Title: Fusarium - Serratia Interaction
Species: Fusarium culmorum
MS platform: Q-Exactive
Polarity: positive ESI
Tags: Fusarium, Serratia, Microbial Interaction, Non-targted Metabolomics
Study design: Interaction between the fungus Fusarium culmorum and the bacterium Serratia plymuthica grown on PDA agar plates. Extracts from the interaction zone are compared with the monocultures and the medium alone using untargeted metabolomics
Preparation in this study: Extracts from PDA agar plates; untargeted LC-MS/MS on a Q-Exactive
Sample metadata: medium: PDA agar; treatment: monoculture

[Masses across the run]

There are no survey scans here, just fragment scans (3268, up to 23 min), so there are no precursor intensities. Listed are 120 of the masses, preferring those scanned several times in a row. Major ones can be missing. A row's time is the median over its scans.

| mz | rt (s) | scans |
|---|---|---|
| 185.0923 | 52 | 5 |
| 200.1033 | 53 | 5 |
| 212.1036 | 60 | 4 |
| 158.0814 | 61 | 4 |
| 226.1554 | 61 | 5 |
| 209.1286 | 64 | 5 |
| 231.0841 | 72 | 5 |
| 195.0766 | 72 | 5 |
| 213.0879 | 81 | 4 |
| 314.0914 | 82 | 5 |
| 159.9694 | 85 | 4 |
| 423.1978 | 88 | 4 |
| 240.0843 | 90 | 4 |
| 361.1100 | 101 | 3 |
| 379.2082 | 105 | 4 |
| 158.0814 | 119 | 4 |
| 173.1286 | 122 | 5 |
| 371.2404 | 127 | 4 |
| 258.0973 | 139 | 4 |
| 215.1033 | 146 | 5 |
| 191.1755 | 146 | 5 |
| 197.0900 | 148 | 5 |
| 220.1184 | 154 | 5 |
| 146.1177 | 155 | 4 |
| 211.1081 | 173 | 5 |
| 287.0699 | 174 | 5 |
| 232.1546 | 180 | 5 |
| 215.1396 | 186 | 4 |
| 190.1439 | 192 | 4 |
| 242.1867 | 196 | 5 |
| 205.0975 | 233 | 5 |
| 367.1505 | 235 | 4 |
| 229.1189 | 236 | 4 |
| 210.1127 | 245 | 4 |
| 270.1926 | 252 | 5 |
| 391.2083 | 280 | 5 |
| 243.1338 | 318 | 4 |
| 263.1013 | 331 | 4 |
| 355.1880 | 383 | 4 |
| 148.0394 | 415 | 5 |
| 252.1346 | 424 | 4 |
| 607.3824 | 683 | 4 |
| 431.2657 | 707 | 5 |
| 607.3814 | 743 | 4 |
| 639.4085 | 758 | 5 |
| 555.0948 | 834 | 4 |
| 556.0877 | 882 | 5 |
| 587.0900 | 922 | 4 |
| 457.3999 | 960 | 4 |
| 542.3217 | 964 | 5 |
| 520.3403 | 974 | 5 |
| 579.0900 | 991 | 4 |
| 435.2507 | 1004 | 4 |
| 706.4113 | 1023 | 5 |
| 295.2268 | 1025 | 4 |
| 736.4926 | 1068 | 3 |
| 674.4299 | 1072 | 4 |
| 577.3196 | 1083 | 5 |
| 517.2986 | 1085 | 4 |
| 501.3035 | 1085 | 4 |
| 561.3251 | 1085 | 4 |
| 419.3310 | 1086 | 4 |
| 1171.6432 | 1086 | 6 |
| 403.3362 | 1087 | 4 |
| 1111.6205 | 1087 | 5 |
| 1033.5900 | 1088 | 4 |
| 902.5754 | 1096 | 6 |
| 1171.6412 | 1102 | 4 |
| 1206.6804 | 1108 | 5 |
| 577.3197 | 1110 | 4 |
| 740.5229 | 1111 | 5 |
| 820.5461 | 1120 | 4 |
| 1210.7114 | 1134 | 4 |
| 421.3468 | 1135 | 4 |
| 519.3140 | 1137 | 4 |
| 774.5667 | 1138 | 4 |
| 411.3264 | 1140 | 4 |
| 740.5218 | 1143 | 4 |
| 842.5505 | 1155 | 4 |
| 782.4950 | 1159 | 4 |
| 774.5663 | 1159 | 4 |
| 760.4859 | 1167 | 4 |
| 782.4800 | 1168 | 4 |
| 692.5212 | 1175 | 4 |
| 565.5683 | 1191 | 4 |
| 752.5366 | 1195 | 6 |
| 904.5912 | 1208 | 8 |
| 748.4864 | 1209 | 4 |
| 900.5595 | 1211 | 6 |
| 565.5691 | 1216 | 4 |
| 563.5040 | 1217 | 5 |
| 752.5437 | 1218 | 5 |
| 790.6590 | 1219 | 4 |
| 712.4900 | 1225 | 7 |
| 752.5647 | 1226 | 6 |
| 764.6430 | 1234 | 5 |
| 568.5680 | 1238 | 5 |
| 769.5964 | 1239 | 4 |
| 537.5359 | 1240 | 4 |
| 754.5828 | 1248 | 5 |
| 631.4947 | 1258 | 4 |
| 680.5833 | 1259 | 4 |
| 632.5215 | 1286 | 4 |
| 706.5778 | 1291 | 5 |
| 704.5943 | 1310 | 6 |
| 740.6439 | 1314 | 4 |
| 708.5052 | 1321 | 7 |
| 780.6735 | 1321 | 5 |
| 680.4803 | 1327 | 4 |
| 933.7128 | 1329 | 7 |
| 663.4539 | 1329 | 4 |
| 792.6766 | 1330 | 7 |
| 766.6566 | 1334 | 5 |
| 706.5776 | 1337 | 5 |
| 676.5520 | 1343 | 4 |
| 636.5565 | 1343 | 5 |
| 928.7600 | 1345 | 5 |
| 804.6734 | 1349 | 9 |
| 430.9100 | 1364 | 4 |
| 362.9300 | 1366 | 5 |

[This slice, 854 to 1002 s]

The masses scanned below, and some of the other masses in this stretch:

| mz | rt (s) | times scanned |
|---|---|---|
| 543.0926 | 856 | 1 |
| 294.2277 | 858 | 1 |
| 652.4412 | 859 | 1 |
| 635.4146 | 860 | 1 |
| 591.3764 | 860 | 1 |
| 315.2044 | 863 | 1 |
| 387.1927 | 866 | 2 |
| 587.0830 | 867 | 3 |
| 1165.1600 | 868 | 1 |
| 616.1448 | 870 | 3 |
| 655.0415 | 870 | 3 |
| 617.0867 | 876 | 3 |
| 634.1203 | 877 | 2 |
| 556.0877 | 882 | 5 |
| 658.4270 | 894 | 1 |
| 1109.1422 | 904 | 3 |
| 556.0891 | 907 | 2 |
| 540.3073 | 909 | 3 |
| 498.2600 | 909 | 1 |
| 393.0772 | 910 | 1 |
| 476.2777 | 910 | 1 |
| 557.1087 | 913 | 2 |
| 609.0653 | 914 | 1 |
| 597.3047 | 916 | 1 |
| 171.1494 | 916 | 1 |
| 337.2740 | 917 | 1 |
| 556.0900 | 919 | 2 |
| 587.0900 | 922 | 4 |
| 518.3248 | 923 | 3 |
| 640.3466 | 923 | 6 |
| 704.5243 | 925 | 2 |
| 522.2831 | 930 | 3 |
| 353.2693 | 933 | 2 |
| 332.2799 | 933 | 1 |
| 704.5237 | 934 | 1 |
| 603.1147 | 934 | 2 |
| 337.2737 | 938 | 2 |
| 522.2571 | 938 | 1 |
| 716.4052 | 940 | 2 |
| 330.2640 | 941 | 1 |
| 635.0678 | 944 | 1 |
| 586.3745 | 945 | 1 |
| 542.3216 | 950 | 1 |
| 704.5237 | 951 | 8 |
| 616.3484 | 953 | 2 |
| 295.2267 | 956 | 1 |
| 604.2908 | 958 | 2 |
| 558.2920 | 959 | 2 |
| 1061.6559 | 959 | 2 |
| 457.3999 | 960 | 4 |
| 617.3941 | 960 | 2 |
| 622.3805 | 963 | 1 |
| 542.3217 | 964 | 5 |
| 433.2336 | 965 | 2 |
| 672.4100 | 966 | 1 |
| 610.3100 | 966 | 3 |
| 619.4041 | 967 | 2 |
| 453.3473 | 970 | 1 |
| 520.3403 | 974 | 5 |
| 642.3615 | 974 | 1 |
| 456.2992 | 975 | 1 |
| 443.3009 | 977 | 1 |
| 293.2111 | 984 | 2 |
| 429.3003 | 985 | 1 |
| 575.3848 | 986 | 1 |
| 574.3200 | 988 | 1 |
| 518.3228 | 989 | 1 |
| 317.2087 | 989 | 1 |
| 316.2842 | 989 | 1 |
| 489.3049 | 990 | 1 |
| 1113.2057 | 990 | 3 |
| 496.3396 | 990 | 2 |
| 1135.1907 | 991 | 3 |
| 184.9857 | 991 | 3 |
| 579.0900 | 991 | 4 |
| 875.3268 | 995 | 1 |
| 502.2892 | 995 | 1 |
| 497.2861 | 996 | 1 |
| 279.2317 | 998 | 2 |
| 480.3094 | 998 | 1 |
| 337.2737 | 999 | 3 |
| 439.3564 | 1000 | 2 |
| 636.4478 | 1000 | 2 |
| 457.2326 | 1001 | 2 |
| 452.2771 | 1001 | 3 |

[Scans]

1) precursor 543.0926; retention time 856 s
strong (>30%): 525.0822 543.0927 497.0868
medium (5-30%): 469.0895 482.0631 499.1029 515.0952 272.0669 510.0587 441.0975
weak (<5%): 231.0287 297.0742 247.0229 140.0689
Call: Ion formula C29H19O11+; adduct and structure open. Confidence 0.92.
Peak formulas, by exact mass: 231.0287 C12H7O5+ | 247.0229 C12H7O6+ | 441.0975 C26H17O7+ | 482.0631 C27H14O9+• | 497.0868 C28H17O9+ loss of CH2O2 | 499.1029 C28H19O9+ loss of CO2 | 515.0952 C28H19O10+ loss of CO | 525.0822 C29H17O10+ loss of H2O | 543.0927 C29H19O11+ precursor

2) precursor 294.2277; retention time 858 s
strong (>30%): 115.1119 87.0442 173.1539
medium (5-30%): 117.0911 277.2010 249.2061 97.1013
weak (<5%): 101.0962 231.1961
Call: C14H32NO5+; most likely C14H28O5 as [M+NH4]+. No structure assigned. Confidence 0.98.
Peak formulas, by exact mass: 87.0442 C4H7O2+ | 97.1013 C7H13+ | 101.0962 C6H13O+ | 115.1119 C7H15O+ | 117.0911 C6H13O2+ | 173.1539 C10H21O2+ | 249.2061 C13H29O4+ loss of CH3NO | 277.2010 C14H29O5+ loss of NH3
Structure candidates for C14H28O5 [M+NH4]+, most likely first: 2-[2-(2-butoxypropoxy)propoxy]propyl formate, CCCCOC(C)COC(C)COC(C)COC=O: 9% | CCCCOCC(C)OCC(C)OCC(C)OC=O (in silico): 7% | CCCCOCCCOCCCOCCCOC=O (in silico): 3% | 2-[2-(2-butan-2-yloxypropoxy)propoxy]propyl formate, CCC(C)OC(C)COC(C)COC(C)COC=O: 3% | none of these: 78%

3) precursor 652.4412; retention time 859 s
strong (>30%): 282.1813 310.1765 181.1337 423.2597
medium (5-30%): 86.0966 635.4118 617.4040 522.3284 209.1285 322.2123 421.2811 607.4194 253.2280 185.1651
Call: C32H58N7O7+; most likely C32H54N6O7 as [M+NH4]+. No structure assigned. Confidence 0.98.
Peak formulas, by exact mass: 86.0966 C5H12N+ | 181.1337 C10H17N2O+ | 185.1651 C10H21N2O+ | 209.1285 C11H17N2O2+ | 253.2280 C15H29N2O+ | 282.1813 C14H24N3O3+ | 322.2123 C17H28N3O3+ | 421.2811 C22H37N4O4+ | 423.2597 C21H35N4O5+ | 522.3284 C26H44N5O6+ | 607.4194 C31H55N6O6+ loss of CH3NO | 617.4040 C32H53N6O6+ loss of H2O + NH3 | 635.4118 C32H55N6O7+ loss of NH3

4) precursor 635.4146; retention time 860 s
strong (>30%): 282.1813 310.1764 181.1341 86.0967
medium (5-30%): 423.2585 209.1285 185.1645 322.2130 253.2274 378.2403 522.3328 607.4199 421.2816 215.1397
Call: Appears at about the same time as scan 3, and the two masses fit one molecule, C32H54N6O7, as [M+NH4]+ there and [M+H]+ here. That would make the ion C32H55N6O7+.
Peak formulas, by exact mass: 86.0967 C5H12N+ | 181.1341 C10H17N2O+ | 185.1645 C10H21N2O+ | 209.1285 C11H17N2O2+ | 215.1397 C10H19N2O3+ | 253.2274 C15H29N2O+ | 282.1813 C14H24N3O3+ | 310.1764 C15H24N3O4+ | 322.2130 C17H28N3O3+ | 421.2816 C22H37N4O4+ | 522.3328 C31H44N3O4+ | 607.4199 C31H55N6O6+ loss of CO

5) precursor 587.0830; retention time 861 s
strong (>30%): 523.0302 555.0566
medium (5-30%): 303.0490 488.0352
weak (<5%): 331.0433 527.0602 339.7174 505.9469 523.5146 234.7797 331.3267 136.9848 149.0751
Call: C30H19O13+; most likely C30H18O13 as [M+H]+. No structure assigned. Confidence 0.91.
Peak formulas, by exact mass: 303.0490 C15H11O7+ | 555.0566 C29H15O12+ loss of CH4O

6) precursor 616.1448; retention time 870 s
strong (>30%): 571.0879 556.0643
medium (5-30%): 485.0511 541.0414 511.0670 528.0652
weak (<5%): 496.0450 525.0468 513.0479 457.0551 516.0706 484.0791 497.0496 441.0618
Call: Ranked ion formulas (unconfirmed): C32H26NO12+ 0.36. Losses from the precursor: C2H7N to 571.0879.

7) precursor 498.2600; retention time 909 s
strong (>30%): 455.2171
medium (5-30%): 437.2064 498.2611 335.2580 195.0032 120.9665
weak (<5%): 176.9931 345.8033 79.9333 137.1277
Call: A weak lead: LPE 18:3, C23H42NO7P, [M+Na]+. Confidence 0.63.
Peak formulas, by exact mass: 176.9931 C3H7NaO5P+ | 195.0032 C3H9NaO6P+ | 335.2580 C21H35O3+ | 437.2064 C21H35NaO6P+ loss of C2H7NO | 455.2171 C21H37NaO7P+ loss of C2H5N | 498.2611 C23H42NNaO7P+ precursor

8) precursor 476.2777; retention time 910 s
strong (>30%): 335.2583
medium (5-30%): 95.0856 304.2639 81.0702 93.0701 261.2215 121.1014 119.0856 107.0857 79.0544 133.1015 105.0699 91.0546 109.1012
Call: Comes out with scan 7, and the two masses fit one molecule, C23H42NO7P, as [M+Na]+ there and [M+H]+ here. LPE 18:3, C23H42NO7P, [M+H]+; lysophosphatidylethanolamine by its class-specific fragments. The chain is known only by its carbons and double bonds.
Peak formulas, by exact mass: 79.0544 C6H7+ | 81.0702 C6H9+ | 91.0546 C7H7+ | 93.0701 C7H9+ | 95.0856 C7H11+ | 105.0699 C8H9+ | 107.0857 C8H11+ | 109.1012 C8H13+ | 119.0856 C9H11+ | 121.1014 C9H13+ | 133.1015 C10H13+ | 261.2215 C18H29O+ | 304.2639 C20H34NO+ | 335.2583 C21H35O3+

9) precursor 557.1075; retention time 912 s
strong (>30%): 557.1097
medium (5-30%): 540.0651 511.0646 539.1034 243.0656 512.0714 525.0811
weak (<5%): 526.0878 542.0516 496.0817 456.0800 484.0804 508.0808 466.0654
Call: Losses from the precursor: CH4O to 525.0811, C2H6O to 511.0646.

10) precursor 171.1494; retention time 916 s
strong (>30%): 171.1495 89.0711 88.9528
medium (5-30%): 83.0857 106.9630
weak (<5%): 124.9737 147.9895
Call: C9H19N2O+; most likely C9H18N2O as [M+H]+. No structure assigned. Confidence 0.81.
Peak formulas, by exact mass: 83.0857 C6H11+ loss of C3H8N2O | 89.0711 C3H9N2O+ loss of C6H10 | 171.1495 C9H19N2O+ precursor

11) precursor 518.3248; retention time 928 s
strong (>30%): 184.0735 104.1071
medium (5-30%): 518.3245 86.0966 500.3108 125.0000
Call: LPC 18:3, C26H48NO7P, [M+H]+; lysophosphatidylcholine by its class-specific fragments.
Peak formulas, by exact mass: 86.0966 C5H12N+ | 104.1071 C5H14NO+ | 125.0000 C2H6O4P+ | 184.0735 C5H15NO4P+ | 518.3245 C26H49NO7P+ precursor

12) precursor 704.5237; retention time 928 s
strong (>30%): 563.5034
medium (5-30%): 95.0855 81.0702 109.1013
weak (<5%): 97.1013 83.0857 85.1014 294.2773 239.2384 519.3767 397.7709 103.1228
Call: [M+H]+ of PE 33:1, C38H74NO8P (rule-based lipid annotation).
Peak formulas, by exact mass: 81.0702 C6H9+ | 83.0857 C6H11+ | 85.1014 C6H13+ | 95.0855 C7H11+ | 97.1013 C7H13+ | 109.1013 C8H13+ | 563.5034 C36H67O4+

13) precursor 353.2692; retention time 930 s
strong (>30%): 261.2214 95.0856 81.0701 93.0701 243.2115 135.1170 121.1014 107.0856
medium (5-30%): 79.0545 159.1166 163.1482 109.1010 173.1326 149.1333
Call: [M+H]+ of MG 18:3, C21H36O4. Confidence 0.91.
Peak formulas, by exact mass: 79.0545 C6H7+ | 81.0701 C6H9+ | 93.0701 C7H9+ | 95.0856 C7H11+ | 107.0856 C8H11+ | 109.1010 C8H13+ | 121.1014 C9H13+ | 135.1170 C10H15+ | 149.1333 C11H17+ | 159.1166 C12H15+ | 163.1482 C12H19+ | 173.1326 C13H17+ | 243.2115 C18H27+ | 261.2214 C18H29O+ loss of C3H8O3

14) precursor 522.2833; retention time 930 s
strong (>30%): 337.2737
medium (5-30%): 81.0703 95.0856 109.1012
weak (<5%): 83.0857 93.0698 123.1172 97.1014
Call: Ion formula C24H45NO9P+; adduct and structure open. Confidence 1.00. Likely class: Glycerophospholipids.
Peak formulas, by exact mass: 81.0703 C6H9+ | 95.0856 C7H11+ | 109.1012 C8H13+ | 337.2737 C21H37O3+

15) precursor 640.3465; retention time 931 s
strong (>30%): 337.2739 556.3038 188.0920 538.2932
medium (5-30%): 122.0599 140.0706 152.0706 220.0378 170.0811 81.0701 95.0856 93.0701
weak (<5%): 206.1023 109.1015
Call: C29H55NO12P+; most likely C29H54NO12P as [M+H]+. No structure assigned. Confidence 0.93.
Peak formulas, by exact mass: 81.0701 C6H9+ | 93.0701 C7H9+ | 95.0856 C7H11+ | 109.1015 C8H13+ | 122.0599 C7H8NO+ | 140.0706 C7H10NO2+ | 152.0706 C8H10NO2+ | 170.0811 C8H12NO3+ | 188.0920 C8H14NO4+ | 206.1023 C8H16NO5+ | 220.0378 C7H11NO5P+ | 337.2739 C21H37O3+ | 538.2932 C28H45NO7P+ | 556.3038 C28H47NO8P+
Structure candidates for C29H54NO12P [M+H]+, most likely first: CCCCCC=CCC=CCCCCCCCC(=O)OCC(O)COP(=O)(O)OCCNCC1(O)OCC(O)C(O)C1O: 39% | CCCCCC=CCC=CCCCCCCCC(=O)OC(CO)COP(=O)(O)OCCNCC1(O)OCC(O)C(O)C1O: 27% | Hexosyl LPE 18:2, CCCCCC=CCC=CCCCCCCCC(=O)OC(CO)COP(=O)(O)OCCNC1OC(CO)C(O)C(O)C1O: 6% | none of these: 28%

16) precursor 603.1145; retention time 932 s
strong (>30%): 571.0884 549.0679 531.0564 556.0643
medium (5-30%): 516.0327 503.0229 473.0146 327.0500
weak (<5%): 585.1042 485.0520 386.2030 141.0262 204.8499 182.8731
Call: Formula only (level 4): C31H22O13, [M+H]+.
Peak formulas, by exact mass: 327.0500 C17H11O7+ | 531.0564 C27H15O12+ loss of C4H8O | 549.0679 C27H17O13+ loss of C4H6 | 556.0643 C29H16O12+• | 571.0884 C30H19O12+ loss of CH4O | 585.1042 C31H21O12+ loss of H2O

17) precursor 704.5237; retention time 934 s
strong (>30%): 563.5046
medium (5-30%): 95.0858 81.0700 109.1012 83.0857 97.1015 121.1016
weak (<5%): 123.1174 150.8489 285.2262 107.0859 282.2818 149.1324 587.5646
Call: phosphatidylethanolamine; PE 33:1; C38H74NO8P; [M+H]+.
Peak formulas, by exact mass: 81.0700 C6H9+ | 83.0857 C6H11+ | 95.0858 C7H11+ | 97.1015 C7H13+ | 109.1012 C8H13+ | 121.1016 C9H13+ | 563.5046 C36H67O4+

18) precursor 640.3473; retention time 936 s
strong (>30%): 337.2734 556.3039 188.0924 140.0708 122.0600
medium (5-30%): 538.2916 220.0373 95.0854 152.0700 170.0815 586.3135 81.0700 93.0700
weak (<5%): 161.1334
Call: C29H55NO12P+; most likely C29H54NO12P as [M+H]+. No structure assigned. Confidence 0.90.
Peak formulas, by exact mass: 81.0700 C6H9+ | 93.0700 C7H9+ | 95.0854 C7H11+ | 122.0600 C7H8NO+ | 140.0708 C7H10NO2+ | 152.0700 C8H10NO2+ | 161.1334 C12H17+ | 170.0815 C8H12NO3+ | 188.0924 C8H14NO4+ | 220.0373 C7H11NO5P+ | 337.2734 C21H37O3+ | 538.2916 C28H45NO7P+ | 556.3039 C28H47NO8P+ | 586.3135 C29H49NO9P+ loss of 3 H2O
Structure candidates for C29H54NO12P [M+H]+, most likely first: CCCCCC=CCC=CCCCCCCCC(=O)OCC(O)COP(=O)(O)OCCNCC1(O)OCC(O)C(O)C1O: 39% | CCCCCC=CCC=CCCCCCCCC(=O)OC(CO)COP(=O)(O)OCCNCC1(O)OCC(O)C(O)C1O: 27% | Hexosyl LPE 18:2, CCCCCC=CCC=CCCCCCCCC(=O)OC(CO)COP(=O)(O)OCCNC1OC(CO)C(O)C(O)C1O: 6% | none of these: 28%

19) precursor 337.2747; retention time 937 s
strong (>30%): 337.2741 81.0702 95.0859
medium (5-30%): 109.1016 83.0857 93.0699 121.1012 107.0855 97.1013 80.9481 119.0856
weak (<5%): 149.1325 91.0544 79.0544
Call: Ion formula C21H37O3+; adduct and structure open. Possibly formed in the source. Confidence 1.00.
Peak formulas, by exact mass: 79.0544 C6H7+ | 81.0702 C6H9+ | 83.0857 C6H11+ | 91.0544 C7H7+ | 93.0699 C7H9+ | 95.0859 C7H11+ | 97.1013 C7H13+ | 107.0855 C8H11+ | 109.1016 C8H13+ | 119.0856 C9H11+ | 121.1012 C9H13+ | 149.1325 C11H17+ | 337.2741 C21H37O3+ precursor

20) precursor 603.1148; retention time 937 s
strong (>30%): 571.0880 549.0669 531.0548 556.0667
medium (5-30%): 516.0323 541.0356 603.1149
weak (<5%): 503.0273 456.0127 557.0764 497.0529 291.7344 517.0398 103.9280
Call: Ranked ion formulas (unconfirmed): C31H23O13+ 0.74. If right, neutral C31H22O13, [M+H]+. Under C31H23O13+: assigned product ions: 571.0880 C30H19O12+, 549.0669 C27H17O13+, 531.0548 C27H15O12+. Losses from the precursor: CH4O to 571.0880.

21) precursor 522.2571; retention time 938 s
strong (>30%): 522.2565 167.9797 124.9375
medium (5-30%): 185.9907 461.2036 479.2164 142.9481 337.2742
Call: Ranked ion formulas (unconfirmed): C24H46NO5P2S+ 0.13.

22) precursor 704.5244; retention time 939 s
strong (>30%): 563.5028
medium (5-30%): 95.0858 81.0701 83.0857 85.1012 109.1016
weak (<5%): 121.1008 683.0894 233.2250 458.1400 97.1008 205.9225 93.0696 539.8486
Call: Fragments are those of a phosphatidylethanolamine. Mass fits PE 33:1, C38H74NO8P, as [M+H]+.
Peak formulas, by exact mass: 81.0701 C6H9+ | 83.0857 C6H11+ | 85.1012 C6H13+ | 95.0858 C7H11+ | 109.1016 C8H13+ | 563.5028 C36H67O4+

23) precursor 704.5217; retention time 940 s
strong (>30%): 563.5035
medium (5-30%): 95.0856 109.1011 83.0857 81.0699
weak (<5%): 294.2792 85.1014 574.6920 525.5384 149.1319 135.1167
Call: Level 3: PE 33:1 | C38H74NO8P | [M+H]+. Sum composition; the individual chains are not resolved.
Peak formulas, by exact mass: 81.0699 C6H9+ | 83.0857 C6H11+ | 95.0856 C7H11+ | 109.1011 C8H13+ | 294.2792 C19H36NO+ | 563.5035 C36H67O4+

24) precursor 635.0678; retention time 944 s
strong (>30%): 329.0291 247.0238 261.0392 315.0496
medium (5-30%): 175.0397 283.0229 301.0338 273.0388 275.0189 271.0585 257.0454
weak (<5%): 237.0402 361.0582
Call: Tentative composition C30H19O16+. Confidence 0.62.
Peak formulas, by exact mass: 175.0397 C10H7O3+ | 247.0238 C12H7O6+ | 257.0454 C14H9O5+ | 261.0392 C13H9O6+ | 273.0388 C14H9O6+ | 275.0189 C13H7O7+ | 301.0338 C15H9O7+ | 315.0496 C16H11O7+ | 329.0291 C16H9O8+

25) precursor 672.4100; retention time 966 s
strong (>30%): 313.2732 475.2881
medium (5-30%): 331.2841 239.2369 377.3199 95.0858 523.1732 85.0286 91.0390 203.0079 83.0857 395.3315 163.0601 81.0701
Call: Ranked ion formulas (unconfirmed): C38H58NO9+ 0.31. Small ions: 95.0858 C7H11+, 91.0390 C3H7O3+, 85.0286 C4H5O2+, 83.0857 C6H11+, 81.0701 C6H9+.

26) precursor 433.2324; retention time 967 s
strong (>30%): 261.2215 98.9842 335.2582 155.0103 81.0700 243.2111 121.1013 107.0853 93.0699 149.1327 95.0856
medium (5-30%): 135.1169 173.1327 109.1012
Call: C21H38O7P+; most likely C21H37O7P as [M+H]+. No structure assigned. Confidence 0.90. Likely class: Glycerophospholipids.
Peak formulas, by exact mass: 81.0700 C6H9+ | 93.0699 C7H9+ | 95.0856 C7H11+ | 98.9842 H4O4P+ | 107.0853 C8H11+ | 109.1012 C8H13+ | 121.1013 C9H13+ | 135.1169 C10H15+ | 149.1327 C11H17+ | 155.0103 C3H8O5P+ | 173.1327 C13H17+ | 243.2111 C18H27+ | 261.2215 C18H29O+ | 335.2582 C21H35O3+ loss of H3PO4

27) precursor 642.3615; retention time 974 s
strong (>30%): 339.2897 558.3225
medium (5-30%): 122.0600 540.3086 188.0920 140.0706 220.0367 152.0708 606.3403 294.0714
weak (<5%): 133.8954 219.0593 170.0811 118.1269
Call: Small ions: 152.0708 C8H10NO2+, 140.0706 C7H10NO2+, 122.0600 C7H8NO+.

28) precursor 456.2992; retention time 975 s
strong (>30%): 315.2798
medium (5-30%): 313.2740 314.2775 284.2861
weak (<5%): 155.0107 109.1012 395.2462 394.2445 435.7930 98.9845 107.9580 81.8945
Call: Tentative composition C21H45NO7P+. The selected precursor is its M+2 isotope peak. Confidence 0.69.

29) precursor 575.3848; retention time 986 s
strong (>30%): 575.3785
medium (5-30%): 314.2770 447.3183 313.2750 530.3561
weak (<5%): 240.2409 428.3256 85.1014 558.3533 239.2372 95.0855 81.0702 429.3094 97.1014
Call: Small ions: 97.1014 C7H13+, 95.0855 C7H11+, 85.1014 C6H13+, 81.0702 C6H9+.

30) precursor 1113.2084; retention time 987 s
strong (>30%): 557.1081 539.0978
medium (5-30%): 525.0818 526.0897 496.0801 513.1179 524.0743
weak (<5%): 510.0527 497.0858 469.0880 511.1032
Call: Tentative composition C60H41O22+. Much of the strong signal is not assigned to this ion.

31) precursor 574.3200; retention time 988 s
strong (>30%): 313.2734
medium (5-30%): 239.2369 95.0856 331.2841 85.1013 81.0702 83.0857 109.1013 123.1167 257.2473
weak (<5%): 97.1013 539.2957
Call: Ranked ion formulas (unconfirmed): C26H49NNaO11+ 0.24; C28H48NO11+ 0.09. Small ions: 123.1167 C9H15+, 109.1013 C8H13+, 95.0856 C7H11+, 85.1013 C6H13+, 83.0857 C6H11+, 81.0702 C6H9+.

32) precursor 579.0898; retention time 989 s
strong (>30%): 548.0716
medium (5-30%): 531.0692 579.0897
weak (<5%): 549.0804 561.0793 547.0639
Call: Tentative composition C30H20NaO11+. Confidence 0.61.
Peak formulas, by exact mass: 531.0692 C29H16NaO9+ loss of CH4O2 | 548.0716 C29H17NaO10+• | 579.0897 C30H20NaO11+ precursor

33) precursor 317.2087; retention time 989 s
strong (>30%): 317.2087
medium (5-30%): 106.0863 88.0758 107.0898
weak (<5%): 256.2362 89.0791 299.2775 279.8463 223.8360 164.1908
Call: Ion formula C18H30NaO3+; adduct and structure open. Another ion of the same compound would help confirm this.

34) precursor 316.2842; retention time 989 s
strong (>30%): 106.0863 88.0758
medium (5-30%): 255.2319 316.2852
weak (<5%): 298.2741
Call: Likely N,N-bis(2-hydroxyethyl)tetradecanamide, CCCCCCCCCCCCCC(=O)N(CCO)CCO or a close isomer (C18H37NO3, [M+H]+). Confidence 0.73. Likely class: Fatty Acyls.
Peak formulas, by exact mass: 88.0758 C4H10NO+ | 106.0863 C4H12NO2+ | 255.2319 C16H31O2+ loss of C2H7NO | 298.2741 C18H36NO2+ loss of H2O | 316.2852 C18H38NO3+ precursor

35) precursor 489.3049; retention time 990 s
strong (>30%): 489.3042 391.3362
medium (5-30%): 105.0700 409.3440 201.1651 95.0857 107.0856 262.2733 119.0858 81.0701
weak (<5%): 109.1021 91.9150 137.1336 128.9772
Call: Small ions: 119.0858 C9H11+, 107.0856 C8H11+, 105.0700 C8H9+, 95.0857 C7H11+, 81.0701 C6H9+.

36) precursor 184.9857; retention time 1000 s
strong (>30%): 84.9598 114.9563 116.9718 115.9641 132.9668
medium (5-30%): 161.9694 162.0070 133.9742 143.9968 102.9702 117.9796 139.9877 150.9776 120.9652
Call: Reads as inorganic or metal-containing ion. Confidence 0.80.

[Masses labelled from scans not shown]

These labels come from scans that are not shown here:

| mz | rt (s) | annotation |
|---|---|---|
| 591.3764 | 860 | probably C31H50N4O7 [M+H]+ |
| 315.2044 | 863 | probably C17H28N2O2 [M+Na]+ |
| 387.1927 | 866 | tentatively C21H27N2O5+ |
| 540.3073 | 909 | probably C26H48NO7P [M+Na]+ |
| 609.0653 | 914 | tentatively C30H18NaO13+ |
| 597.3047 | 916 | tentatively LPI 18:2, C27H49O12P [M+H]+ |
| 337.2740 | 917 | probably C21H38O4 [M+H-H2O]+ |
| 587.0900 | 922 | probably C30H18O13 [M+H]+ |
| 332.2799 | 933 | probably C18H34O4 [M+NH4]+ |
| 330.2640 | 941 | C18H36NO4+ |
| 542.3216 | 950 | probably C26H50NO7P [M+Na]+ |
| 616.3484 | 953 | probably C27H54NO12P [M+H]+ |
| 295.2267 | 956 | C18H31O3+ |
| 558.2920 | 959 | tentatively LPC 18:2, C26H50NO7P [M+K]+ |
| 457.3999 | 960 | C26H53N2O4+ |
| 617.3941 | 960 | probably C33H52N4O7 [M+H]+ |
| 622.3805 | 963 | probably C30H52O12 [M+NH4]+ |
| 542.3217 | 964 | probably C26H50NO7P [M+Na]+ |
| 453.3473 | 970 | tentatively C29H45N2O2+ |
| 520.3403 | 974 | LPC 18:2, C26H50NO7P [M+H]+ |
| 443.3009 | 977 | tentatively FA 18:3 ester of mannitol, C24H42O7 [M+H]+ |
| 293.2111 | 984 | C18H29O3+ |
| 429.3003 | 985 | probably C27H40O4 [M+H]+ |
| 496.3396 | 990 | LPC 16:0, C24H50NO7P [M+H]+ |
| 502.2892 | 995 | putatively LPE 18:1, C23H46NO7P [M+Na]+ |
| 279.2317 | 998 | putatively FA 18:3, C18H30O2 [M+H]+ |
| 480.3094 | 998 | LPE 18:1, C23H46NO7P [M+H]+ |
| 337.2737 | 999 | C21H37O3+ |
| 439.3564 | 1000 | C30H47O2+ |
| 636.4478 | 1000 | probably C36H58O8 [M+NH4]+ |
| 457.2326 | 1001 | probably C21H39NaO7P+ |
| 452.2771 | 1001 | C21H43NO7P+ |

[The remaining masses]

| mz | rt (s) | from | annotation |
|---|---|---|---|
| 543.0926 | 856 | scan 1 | C29H19O11+ |
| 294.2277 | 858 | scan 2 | probably C14H28O5 [M+NH4]+ |
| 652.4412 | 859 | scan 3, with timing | probably [M+NH4]+ of the molecule that gives 635.4146 (C32H54N6O7) |
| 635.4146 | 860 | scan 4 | probably C32H54N6O7 [M+H]+ |
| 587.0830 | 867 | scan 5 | probably C30H18O13 [M+H]+ |
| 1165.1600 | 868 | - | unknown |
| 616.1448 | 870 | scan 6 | unknown |
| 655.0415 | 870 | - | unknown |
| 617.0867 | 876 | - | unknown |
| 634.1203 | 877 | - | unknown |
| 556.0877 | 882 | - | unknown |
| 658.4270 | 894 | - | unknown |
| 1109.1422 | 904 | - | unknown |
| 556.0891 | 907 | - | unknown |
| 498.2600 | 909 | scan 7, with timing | probably [M+Na]+ of the molecule that gives 476.2777 (LPE 18:3) |
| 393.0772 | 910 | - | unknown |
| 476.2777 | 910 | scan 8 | LPE 18:3, C23H42NO7P [M+H]+ |
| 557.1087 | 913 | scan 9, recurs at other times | unknown (perhaps background, or a peak's tail) |
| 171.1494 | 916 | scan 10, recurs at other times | probably C9H18N2O [M+H]+ (perhaps background, or a peak's tail) |
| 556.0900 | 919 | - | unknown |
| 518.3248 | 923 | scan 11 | LPC 18:3, C26H48NO7P [M+H]+ |
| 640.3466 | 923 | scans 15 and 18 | probably C29H54NO12P [M+H]+ |
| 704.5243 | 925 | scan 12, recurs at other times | PE 33:1, C38H74NO8P [M+H]+ (perhaps background, or a peak's tail) |
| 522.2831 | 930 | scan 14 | C24H45NO9P+ |
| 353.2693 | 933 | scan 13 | MG 18:3, C21H36O4 [M+H]+ |
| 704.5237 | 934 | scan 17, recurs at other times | PE 33:1, C38H74NO8P [M+H]+ (perhaps background, or a peak's tail) |
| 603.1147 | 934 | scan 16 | probably C31H22O13 [M+H]+ |
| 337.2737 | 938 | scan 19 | C21H37O3+ |
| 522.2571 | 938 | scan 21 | unknown |
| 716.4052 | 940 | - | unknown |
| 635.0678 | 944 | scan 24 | tentatively C30H19O16+ |
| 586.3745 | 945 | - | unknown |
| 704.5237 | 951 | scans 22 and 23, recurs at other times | PE 33:1, C38H74NO8P [M+H]+ (perhaps background, or a peak's tail) |
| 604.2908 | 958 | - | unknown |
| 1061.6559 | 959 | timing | probably [2M+Na]+ of the molecule that gives 542.3217 (C26H50NO7P) |
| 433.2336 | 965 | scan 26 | probably C21H37O7P [M+H]+ |
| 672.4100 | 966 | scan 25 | unknown |
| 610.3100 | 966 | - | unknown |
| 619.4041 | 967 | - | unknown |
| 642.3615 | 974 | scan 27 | unknown |
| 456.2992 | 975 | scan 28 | perhaps an isotope peak of C21H45NO7P+ |
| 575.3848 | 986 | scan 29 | unknown |
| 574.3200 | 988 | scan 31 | unknown |
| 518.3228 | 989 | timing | probably [M+Na]+ of the molecule that gives 496.3396 (LPC 16:0) |
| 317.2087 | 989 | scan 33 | probably C18H30NaO3+ |
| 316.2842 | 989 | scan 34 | likely N,N-bis(2-hydroxyethyl)tetradecanamide or an isomer, C18H37NO3 [M+H]+, usually a lab contaminant |
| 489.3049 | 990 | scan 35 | unknown |
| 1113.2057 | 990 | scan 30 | tentatively C60H41O22+ (the spectrum may be mixed) |
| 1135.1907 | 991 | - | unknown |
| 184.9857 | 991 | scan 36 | probably an inorganic or metal-containing ion |
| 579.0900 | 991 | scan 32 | tentatively C30H20NaO11+ |
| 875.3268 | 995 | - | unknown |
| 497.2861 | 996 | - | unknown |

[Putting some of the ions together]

- At 860 s, 2 masses probably come from one molecule, C32H54N6O7: 635.4146 [M+H]+ and 652.4412 [M+NH4]+.
- At 910 s, 2 masses probably come from one molecule, LPE 18:3 (C23H42NO7P): 476.2777 [M+H]+ and 498.2600 [M+Na]+.
- At 964 s, 2 masses probably come from one molecule, C26H50NO7P: 542.3217 [M+Na]+ and 1061.6559 [2M+Na]+.
- At 990 s, 2 masses probably come from one molecule, LPC 16:0 (C24H50NO7P): 496.3396 [M+H]+ and 518.3228 [M+Na]+.